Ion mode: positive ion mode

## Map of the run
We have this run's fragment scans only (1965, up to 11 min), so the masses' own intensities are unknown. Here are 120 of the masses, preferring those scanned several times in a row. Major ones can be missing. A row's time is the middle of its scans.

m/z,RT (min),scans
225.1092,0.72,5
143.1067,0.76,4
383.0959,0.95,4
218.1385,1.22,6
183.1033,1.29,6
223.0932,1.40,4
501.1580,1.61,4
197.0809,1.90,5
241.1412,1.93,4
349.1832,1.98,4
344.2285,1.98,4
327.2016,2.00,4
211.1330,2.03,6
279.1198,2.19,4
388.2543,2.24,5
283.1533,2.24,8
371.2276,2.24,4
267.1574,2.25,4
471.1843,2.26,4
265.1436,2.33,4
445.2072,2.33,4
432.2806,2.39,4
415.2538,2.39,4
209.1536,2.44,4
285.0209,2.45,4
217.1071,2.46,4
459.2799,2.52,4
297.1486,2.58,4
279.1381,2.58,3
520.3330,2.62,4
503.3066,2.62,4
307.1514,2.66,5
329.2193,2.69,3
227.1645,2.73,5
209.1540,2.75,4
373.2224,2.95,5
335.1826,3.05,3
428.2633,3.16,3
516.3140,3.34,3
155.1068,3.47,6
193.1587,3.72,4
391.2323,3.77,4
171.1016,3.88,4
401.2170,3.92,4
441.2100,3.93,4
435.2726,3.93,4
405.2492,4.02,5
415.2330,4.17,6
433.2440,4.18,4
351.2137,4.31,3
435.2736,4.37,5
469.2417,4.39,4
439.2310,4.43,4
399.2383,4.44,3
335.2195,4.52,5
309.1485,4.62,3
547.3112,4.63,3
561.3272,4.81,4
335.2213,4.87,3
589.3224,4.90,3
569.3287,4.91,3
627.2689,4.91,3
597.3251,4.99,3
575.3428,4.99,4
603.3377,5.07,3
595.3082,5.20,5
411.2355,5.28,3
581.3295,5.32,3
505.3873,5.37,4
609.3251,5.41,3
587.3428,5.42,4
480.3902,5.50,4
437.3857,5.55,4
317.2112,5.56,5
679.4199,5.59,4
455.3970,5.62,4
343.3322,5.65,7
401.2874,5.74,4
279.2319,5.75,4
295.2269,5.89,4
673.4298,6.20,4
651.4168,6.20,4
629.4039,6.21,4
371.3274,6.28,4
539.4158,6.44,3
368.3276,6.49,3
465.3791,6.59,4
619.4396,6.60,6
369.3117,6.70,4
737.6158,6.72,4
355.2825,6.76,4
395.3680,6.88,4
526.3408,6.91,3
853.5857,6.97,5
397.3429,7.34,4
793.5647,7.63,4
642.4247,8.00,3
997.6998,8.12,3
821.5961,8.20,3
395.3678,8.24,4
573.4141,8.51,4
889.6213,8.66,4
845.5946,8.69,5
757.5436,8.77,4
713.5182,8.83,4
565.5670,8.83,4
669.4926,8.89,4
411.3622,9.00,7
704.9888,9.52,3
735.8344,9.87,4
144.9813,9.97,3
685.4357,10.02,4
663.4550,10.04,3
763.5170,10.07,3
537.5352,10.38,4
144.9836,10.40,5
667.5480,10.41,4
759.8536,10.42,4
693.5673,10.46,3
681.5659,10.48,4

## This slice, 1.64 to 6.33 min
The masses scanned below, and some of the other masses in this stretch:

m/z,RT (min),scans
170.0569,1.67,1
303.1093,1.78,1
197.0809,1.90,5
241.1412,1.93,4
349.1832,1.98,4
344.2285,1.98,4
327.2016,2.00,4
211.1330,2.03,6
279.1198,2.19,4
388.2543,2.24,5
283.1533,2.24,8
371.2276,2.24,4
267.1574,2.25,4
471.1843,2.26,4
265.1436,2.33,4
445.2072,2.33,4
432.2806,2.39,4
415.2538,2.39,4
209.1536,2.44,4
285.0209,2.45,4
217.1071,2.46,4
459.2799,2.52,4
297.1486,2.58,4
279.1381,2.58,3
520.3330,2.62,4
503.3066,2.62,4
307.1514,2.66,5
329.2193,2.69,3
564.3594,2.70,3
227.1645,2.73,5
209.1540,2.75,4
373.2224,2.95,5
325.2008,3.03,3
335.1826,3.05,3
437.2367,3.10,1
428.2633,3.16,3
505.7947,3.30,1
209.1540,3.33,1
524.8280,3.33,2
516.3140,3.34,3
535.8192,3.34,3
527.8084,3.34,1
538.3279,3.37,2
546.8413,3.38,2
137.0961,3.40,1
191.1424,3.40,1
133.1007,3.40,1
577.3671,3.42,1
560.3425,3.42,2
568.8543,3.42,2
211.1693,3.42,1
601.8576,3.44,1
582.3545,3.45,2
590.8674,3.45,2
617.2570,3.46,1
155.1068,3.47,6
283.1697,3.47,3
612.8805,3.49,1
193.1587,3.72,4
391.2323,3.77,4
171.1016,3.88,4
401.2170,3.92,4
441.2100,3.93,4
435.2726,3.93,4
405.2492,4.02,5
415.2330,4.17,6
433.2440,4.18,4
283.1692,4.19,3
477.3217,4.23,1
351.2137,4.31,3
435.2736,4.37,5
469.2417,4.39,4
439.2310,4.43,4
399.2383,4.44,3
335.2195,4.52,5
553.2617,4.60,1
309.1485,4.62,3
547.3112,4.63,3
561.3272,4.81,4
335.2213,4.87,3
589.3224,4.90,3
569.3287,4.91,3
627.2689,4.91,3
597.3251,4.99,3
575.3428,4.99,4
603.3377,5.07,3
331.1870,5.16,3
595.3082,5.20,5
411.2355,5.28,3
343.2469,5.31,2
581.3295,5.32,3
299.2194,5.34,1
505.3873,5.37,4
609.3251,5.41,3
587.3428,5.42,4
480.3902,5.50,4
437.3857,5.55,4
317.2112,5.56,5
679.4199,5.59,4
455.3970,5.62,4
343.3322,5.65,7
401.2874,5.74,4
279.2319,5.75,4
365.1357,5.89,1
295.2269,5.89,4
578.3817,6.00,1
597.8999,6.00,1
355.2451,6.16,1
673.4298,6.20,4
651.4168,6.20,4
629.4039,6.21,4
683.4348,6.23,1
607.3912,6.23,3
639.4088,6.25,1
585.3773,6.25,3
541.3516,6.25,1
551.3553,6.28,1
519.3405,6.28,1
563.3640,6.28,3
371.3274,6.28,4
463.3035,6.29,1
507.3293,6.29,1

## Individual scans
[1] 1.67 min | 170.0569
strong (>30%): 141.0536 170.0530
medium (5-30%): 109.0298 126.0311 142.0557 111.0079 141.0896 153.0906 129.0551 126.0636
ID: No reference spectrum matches. No confident formula. Low-mass fragments fit 129.0551 C6H9O3+, 111.0079 C5H3O3+.

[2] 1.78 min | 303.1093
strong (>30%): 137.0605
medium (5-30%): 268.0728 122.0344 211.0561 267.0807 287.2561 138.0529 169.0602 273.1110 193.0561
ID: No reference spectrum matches. No confident formula. Neutral losses: H2O + NH3 to 268.0728. Low-mass fragments fit 169.0602 C7H9N2O3+, 137.0605 C8H9O2+, 122.0344 C5H4N3O+.

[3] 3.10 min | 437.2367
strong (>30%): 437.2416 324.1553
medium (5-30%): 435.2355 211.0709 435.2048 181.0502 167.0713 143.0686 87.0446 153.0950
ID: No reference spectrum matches. No confident formula. Low-mass fragments fit 87.0446 C4H7O2+.

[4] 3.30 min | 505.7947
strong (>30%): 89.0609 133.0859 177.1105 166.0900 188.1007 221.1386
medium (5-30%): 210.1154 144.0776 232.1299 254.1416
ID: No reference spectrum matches. No confident formula. Low-mass fragments fit 133.0859 C6H13O3+. Commonly read as 133.0859 (polyethylene glycol unit), though other structures fit.

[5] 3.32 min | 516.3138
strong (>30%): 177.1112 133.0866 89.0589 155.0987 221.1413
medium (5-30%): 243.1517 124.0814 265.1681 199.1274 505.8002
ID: Ion formula probably C26H46NO9+. This scan alone may not settle the call.

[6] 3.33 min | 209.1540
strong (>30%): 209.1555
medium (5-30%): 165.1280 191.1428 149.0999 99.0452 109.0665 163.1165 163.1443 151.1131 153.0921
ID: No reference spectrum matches. No confident formula. Neutral losses: H2O to 191.1428, C4H8 to 153.0921. Low-mass fragments fit 165.1280 C11H17O+.

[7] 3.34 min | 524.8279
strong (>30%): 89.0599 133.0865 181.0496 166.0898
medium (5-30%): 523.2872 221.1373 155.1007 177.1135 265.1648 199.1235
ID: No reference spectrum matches. No confident formula. Low-mass fragments fit 133.0865 C6H13O3+, 89.0599 C4H9O2+. Commonly read as 133.0865 (polyethylene glycol unit), 89.0599 (polyethylene glycol unit), though other structures fit.

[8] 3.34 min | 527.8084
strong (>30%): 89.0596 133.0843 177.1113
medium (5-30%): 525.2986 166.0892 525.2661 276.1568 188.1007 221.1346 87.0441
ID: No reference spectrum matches. No confident formula. Low-mass fragments fit 89.0596 C4H9O2+, 87.0441 C4H7O2+. Commonly read as 89.0596 (polyethylene glycol unit), though other structures fit.

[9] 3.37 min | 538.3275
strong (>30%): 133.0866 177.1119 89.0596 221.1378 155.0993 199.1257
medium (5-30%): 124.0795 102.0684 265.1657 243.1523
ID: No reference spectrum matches. No confident formula. Low-mass fragments fit 133.0866 C6H13O3+, 89.0596 C4H9O2+. Commonly read as 133.0866 (polyethylene glycol unit), 89.0596 (polyethylene glycol unit), though other structures fit.

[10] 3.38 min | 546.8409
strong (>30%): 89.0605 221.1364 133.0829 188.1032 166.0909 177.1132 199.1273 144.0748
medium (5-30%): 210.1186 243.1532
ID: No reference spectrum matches. No confident formula. Low-mass fragments fit 89.0605 C4H9O2+. Commonly read as 89.0605 (polyethylene glycol unit), though other structures fit.

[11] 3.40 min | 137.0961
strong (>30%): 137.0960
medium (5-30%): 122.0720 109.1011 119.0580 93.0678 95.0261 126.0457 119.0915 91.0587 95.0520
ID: The ion is C9H13O+.

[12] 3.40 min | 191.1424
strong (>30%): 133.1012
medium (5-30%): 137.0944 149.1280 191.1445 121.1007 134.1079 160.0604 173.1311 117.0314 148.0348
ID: Ion formula probably C13H19O+. Estimated probability 0.82.
Assigned peaks: 121.1007 C9H13+ (loss of C4H6O) | 133.1012 C10H13+ (loss of C3H6O) | 191.1445 C13H19O+ precursor
Structure candidates for C13H18O [M+H]+, most likely first: 0.08 4-(2,3,3-trimethylcyclohexa-1,5-dien-1-yl)but-3-en-2-one, CC(=O)C=CC1=C(C)C(C)(C)CC=C1 | 0.06 3-(4-Isopropylphenyl)isobutyraldehyde, CC(C=O)Cc1ccc(C(C)C)cc1 | 0.86 none of these

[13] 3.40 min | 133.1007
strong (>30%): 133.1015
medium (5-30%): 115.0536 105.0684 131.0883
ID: Ion formula probably C10H13+.

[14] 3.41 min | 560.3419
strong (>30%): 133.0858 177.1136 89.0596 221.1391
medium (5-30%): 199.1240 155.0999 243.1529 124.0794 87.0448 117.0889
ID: Ion formula probably C28H50NO10+. This scan alone may not settle the call. Estimated probability 0.87.
Assigned peaks: 87.0448 C4H7O2+ | 89.0596 C4H9O2+ | 133.0858 C6H13O3+ | 221.1391 C10H21O5+

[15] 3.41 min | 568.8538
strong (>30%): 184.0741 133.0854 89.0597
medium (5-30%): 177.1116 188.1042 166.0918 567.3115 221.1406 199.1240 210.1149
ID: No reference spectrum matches. No confident formula. Low-mass fragments fit 89.0597 C4H9O2+. Commonly read as 89.0597 (polyethylene glycol unit), though other structures fit.

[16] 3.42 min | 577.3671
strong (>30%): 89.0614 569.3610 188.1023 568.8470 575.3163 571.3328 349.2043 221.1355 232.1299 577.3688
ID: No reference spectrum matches. No confident formula.

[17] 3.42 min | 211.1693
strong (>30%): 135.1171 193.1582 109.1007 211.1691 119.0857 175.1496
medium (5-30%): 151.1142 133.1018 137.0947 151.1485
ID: Ion C13H23O2+, likely [M+H]+ of C13H22O2; structure open. This scan alone may not settle the call. Estimated probability 0.84.
Assigned peaks: 109.1007 C8H13+ (loss of C5H10O2) | 133.1018 C10H13+ | 135.1171 C10H15+ (loss of C3H8O2) | 151.1485 C11H19+ (loss of C2H4O2) | 193.1582 C13H21O+ (loss of H2O) | 211.1691 C13H23O2+ precursor

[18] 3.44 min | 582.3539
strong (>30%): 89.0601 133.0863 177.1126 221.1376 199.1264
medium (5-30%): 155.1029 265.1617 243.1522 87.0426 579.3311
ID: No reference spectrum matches. No confident formula. Low-mass fragments fit 133.0863 C6H13O3+, 89.0601 C4H9O2+. Commonly read as 133.0863 (polyethylene glycol unit), 89.0601 (polyethylene glycol unit), though other structures fit.

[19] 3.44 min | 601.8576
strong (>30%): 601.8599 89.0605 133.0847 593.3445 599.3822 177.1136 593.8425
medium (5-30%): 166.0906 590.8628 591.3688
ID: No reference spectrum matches. No confident formula. Low-mass fragments fit 89.0605 C4H9O2+. Commonly read as 89.0605 (polyethylene glycol unit), though other structures fit.

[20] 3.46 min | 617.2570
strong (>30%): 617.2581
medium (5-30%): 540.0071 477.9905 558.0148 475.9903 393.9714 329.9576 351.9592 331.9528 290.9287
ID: Ion formula probably C30H42NaO12+. This scan alone may not settle the call.

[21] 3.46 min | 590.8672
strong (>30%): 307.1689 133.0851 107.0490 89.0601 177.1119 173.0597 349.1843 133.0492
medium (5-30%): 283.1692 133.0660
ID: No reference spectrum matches. No confident formula. Low-mass fragments fit 107.0490 C7H7O+, 89.0601 C4H9O2+. Commonly read as 89.0601 (polyethylene glycol unit), though other structures fit.

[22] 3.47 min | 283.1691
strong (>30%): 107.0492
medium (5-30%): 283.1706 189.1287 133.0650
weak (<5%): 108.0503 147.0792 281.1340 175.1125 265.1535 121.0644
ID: The ion is C19H23O2+. This scan alone may not settle the call. Estimated probability 0.92.
Assigned peaks: 107.0492 C7H7O+ (loss of C12H16O) | 133.0650 C9H9O+ (loss of C10H14O) | 283.1706 C19H23O2+ precursor

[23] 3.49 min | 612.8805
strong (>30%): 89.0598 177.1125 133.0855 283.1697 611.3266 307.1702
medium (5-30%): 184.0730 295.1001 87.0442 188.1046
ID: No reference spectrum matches. No confident formula. Low-mass fragments fit 89.0598 C4H9O2+, 87.0442 C4H7O2+. Commonly read as 89.0598 (polyethylene glycol unit), though other structures fit.

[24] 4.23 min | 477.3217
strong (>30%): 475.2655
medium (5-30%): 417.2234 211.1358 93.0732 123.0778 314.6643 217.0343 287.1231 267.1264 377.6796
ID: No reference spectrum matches. No confident formula.

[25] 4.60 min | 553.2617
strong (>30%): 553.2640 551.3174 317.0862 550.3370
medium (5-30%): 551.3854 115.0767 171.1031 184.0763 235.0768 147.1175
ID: Ion formula probably C26H42NaO11+.

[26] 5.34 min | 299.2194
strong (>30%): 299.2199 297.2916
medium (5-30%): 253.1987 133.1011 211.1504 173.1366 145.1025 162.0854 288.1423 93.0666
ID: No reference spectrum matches. No confident formula.

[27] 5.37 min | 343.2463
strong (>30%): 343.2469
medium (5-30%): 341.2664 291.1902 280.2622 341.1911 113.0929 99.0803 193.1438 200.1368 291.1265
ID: Ion formula probably C19H35O5+. This scan alone may not settle the call.

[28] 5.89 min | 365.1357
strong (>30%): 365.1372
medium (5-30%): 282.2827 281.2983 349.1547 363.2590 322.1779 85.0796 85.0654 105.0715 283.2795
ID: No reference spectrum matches. No confident formula. Low-mass fragments fit 85.0654 C5H9O+.

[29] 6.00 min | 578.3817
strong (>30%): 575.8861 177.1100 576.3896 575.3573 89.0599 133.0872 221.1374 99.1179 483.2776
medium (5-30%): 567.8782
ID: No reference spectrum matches. No confident formula. Low-mass fragments fit 89.0599 C4H9O2+. Commonly read as 89.0599 (polyethylene glycol unit), though other structures fit.

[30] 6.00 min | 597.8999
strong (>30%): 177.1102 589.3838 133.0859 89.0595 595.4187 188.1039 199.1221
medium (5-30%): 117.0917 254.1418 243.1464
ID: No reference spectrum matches. No confident formula. Low-mass fragments fit 133.0859 C6H13O3+, 117.0917 C6H13O2+, 89.0595 C4H9O2+. Commonly read as 133.0859 (polyethylene glycol unit), 89.0595 (polyethylene glycol unit), though other structures fit.

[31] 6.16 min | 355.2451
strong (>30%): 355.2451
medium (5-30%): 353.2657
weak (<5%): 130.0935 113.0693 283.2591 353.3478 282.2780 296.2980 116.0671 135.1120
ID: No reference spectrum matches. No confident formula.

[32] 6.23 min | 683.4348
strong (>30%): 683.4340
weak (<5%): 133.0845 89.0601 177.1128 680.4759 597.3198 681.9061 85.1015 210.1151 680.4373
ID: Ion formula probably C37H63O11+. This scan alone may not settle the call.

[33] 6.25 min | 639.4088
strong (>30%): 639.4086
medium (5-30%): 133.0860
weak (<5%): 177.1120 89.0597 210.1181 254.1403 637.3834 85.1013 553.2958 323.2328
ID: The ion is C35H59O10+. This scan alone may not settle the call.

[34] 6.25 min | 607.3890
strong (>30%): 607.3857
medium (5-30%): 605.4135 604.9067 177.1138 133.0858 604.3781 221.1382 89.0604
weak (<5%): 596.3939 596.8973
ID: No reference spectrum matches. No confident formula. Low-mass fragments fit 133.0858 C6H13O3+, 89.0604 C4H9O2+. Commonly read as 133.0858 (polyethylene glycol unit), 89.0604 (polyethylene glycol unit), though other structures fit.

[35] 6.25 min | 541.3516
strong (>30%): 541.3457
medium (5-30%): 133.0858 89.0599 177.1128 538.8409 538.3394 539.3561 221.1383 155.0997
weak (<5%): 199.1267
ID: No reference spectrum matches. No confident formula. Low-mass fragments fit 133.0858 C6H13O3+, 89.0599 C4H9O2+. Commonly read as 133.0858 (polyethylene glycol unit), 89.0599 (polyethylene glycol unit), though other structures fit.

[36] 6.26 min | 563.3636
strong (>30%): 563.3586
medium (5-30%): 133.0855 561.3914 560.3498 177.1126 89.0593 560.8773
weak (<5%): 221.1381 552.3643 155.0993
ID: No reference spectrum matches. No confident formula. Low-mass fragments fit 89.0593 C4H9O2+. Commonly read as 89.0593 (polyethylene glycol unit), though other structures fit.

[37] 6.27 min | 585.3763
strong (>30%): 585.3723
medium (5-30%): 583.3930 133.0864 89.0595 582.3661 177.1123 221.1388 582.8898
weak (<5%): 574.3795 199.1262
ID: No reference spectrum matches. No confident formula. Low-mass fragments fit 133.0864 C6H13O3+, 89.0595 C4H9O2+. Commonly read as 133.0864 (polyethylene glycol unit), 89.0595 (polyethylene glycol unit), though other structures fit.

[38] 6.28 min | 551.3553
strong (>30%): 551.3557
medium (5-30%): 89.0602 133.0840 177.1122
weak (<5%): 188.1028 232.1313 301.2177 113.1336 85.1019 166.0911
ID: The ion is C29H52NaO8+. This ion alone may not settle the call.

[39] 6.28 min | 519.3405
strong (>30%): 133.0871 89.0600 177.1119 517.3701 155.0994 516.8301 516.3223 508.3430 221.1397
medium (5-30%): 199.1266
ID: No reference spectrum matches. No confident formula. Low-mass fragments fit 89.0600 C4H9O2+. Commonly read as 89.0600 (polyethylene glycol unit), though other structures fit.

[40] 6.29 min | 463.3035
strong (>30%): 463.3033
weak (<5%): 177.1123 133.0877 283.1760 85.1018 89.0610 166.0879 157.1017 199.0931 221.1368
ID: Ion formula probably C25H44NaO6+. This ion alone may not settle the call.

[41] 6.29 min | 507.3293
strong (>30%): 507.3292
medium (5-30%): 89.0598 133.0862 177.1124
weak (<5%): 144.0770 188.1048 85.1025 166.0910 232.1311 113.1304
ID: Tentatively CCCCCCCCCc1ccc(OCCOCCOCCOCCOCCOCCO)cc1 or a related isomer (C27H48O7, [M+Na]+). This ion alone may not settle the call. Estimated probability 0.50.

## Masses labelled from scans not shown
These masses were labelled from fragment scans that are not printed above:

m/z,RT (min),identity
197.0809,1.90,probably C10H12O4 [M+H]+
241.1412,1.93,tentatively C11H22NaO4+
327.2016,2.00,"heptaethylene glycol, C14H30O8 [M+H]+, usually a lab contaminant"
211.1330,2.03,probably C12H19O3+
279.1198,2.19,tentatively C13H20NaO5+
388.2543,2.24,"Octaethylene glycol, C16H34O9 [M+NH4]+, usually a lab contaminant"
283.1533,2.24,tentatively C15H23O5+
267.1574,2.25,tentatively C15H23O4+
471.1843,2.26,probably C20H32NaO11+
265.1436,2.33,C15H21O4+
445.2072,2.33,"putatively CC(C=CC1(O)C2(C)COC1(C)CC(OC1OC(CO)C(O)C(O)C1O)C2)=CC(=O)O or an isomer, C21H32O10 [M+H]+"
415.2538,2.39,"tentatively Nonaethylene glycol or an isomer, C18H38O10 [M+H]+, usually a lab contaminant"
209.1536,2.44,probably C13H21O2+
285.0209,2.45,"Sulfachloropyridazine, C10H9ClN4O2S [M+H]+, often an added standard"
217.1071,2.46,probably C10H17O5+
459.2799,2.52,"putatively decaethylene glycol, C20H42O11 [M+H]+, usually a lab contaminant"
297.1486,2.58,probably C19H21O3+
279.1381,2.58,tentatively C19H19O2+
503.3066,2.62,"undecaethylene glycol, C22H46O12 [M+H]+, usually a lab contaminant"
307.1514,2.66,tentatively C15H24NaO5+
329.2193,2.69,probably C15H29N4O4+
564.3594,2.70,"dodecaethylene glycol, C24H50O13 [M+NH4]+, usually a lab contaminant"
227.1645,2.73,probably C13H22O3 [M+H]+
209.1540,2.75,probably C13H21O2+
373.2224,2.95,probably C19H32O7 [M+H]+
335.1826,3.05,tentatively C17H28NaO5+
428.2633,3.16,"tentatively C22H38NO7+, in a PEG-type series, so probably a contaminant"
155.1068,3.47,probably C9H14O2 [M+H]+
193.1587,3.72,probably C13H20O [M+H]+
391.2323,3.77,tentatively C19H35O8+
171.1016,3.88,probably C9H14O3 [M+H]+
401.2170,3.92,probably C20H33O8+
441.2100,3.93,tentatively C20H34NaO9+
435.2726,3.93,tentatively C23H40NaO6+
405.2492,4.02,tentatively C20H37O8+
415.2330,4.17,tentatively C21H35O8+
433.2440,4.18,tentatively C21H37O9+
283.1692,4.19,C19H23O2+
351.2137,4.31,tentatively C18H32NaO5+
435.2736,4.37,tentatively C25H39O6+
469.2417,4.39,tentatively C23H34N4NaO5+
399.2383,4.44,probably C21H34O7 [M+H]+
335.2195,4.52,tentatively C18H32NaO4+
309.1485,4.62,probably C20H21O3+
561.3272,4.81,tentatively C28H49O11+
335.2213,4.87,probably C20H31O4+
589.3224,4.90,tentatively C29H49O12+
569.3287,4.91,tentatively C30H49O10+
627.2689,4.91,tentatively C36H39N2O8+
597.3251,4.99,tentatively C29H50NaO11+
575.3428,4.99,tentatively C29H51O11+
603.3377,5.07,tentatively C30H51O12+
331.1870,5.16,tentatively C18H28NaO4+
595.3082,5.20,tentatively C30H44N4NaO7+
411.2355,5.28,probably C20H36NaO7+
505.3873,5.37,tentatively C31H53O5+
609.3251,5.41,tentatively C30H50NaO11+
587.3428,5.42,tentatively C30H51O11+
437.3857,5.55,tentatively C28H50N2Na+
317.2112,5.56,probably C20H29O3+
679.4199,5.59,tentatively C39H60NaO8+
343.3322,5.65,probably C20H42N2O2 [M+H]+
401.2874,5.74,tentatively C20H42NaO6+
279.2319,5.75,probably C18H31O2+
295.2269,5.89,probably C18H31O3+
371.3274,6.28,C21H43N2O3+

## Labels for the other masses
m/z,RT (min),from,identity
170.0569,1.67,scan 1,no label
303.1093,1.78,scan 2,no label
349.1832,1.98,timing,"probably [M+Na]+ of the molecule that gives 327.2016 (heptaethylene glycol), usually a lab contaminant"
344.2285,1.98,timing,"probably [M+NH4]+ of the molecule that gives 327.2016 (heptaethylene glycol), usually a lab contaminant"
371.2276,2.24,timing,"probably [M+H]+ of the molecule that gives 388.2543 (Octaethylene glycol), usually a lab contaminant"
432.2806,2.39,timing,"probably [M+NH4]+ of the molecule that gives 415.2538 (tentatively Nonaethylene glycol or an isomer), usually a lab contaminant"
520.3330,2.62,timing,"probably [M+NH4]+ of the molecule that gives 503.3066 (undecaethylene glycol), usually a lab contaminant"
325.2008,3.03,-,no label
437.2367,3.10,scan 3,no label
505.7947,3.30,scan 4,no label
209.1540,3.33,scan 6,no label
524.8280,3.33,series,"probably an ethoxylated polymer, in a series with steps of C2H4O"
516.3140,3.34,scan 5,"tentatively C26H46NO9+, in a PEG-type series, so probably a contaminant"
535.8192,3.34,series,"probably an ethoxylated polymer, in a series with steps of C2H4O"
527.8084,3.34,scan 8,no label
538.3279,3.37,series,"probably an ethoxylated polymer, in a series with steps of C2H4O"
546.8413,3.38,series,"probably an ethoxylated polymer, in a series with steps of C2H4O"
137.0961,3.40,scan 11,probably C9H13O+
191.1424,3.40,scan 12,tentatively C13H19O+
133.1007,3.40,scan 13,tentatively C10H13+
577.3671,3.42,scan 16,no label
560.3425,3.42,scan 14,"tentatively C28H50NO10+, in a PEG-type series, so probably a contaminant"
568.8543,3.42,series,"probably an ethoxylated polymer, in a series with steps of C2H4O"
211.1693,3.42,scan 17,probably C13H22O2 [M+H]+
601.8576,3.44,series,"probably an ethoxylated polymer, in a series with steps of C2H4O"
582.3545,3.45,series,"probably an ethoxylated polymer, in a series with steps of C2H4O"
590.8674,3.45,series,"probably an ethoxylated polymer, in a series with steps of C2H4O"
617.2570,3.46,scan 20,tentatively C30H42NaO12+
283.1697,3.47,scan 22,probably C19H23O2+
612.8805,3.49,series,"probably an ethoxylated polymer, in a series with steps of C2H4O"
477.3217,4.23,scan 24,no label
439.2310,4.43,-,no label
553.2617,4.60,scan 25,tentatively C26H42NaO11+
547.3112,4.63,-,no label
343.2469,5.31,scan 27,tentatively C19H35O5+
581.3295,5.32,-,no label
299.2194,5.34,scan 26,no label
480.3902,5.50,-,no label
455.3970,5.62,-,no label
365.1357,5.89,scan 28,no label
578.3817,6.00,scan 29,no label
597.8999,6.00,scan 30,no label
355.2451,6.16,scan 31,no label
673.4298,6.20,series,"probably an ethoxylated polymer, in a series with steps of C2H4O"
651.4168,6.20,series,"probably an ethoxylated polymer, in a series with steps of C2H4O"
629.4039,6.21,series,"probably an ethoxylated polymer, in a series with steps of C2H4O"
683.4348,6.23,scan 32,tentatively C37H63O11+
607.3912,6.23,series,"probably an ethoxylated polymer, in a series with steps of C2H4O"
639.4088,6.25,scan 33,probably C35H59O10+
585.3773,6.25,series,"probably an ethoxylated polymer, in a series with steps of C2H4O"
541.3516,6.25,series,"probably an ethoxylated polymer, in a series with steps of C2H4O"
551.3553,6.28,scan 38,probably C29H52NaO8+
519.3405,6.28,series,"probably an ethoxylated polymer, in a series with steps of C2H4O"
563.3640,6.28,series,"probably an ethoxylated polymer, in a series with steps of C2H4O"
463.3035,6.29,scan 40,tentatively C25H44NaO6+
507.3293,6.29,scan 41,"tentatively CCCCCCCCCc1ccc(OCCOCCOCCOCCOCCOCCO)cc1 or an isomer, C27H48O7 [M+Na]+, usually a lab contaminant"

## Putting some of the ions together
- At 2.00 min, 3 masses probably come from one molecule, heptaethylene glycol (C14H30O8), usually a lab contaminant: 327.2016 [M+H]+, 349.1832 [M+Na]+ and 344.2285 [M+NH4]+.
- At 2.24 min, 2 masses probably come from one molecule, Octaethylene glycol (C16H34O9), usually a lab contaminant: 388.2543 [M+NH4]+ and 371.2276 [M+H]+.
- At 2.39 min, 2 masses probably come from one molecule, tentatively Nonaethylene glycol or an isomer (C18H38O10), usually a lab contaminant: 415.2538 [M+H]+ and 432.2806 [M+NH4]+.
- At 2.62 min, 2 masses probably come from one molecule, undecaethylene glycol (C22H46O12), usually a lab contaminant: 503.3066 [M+H]+ and 520.3330 [M+NH4]+.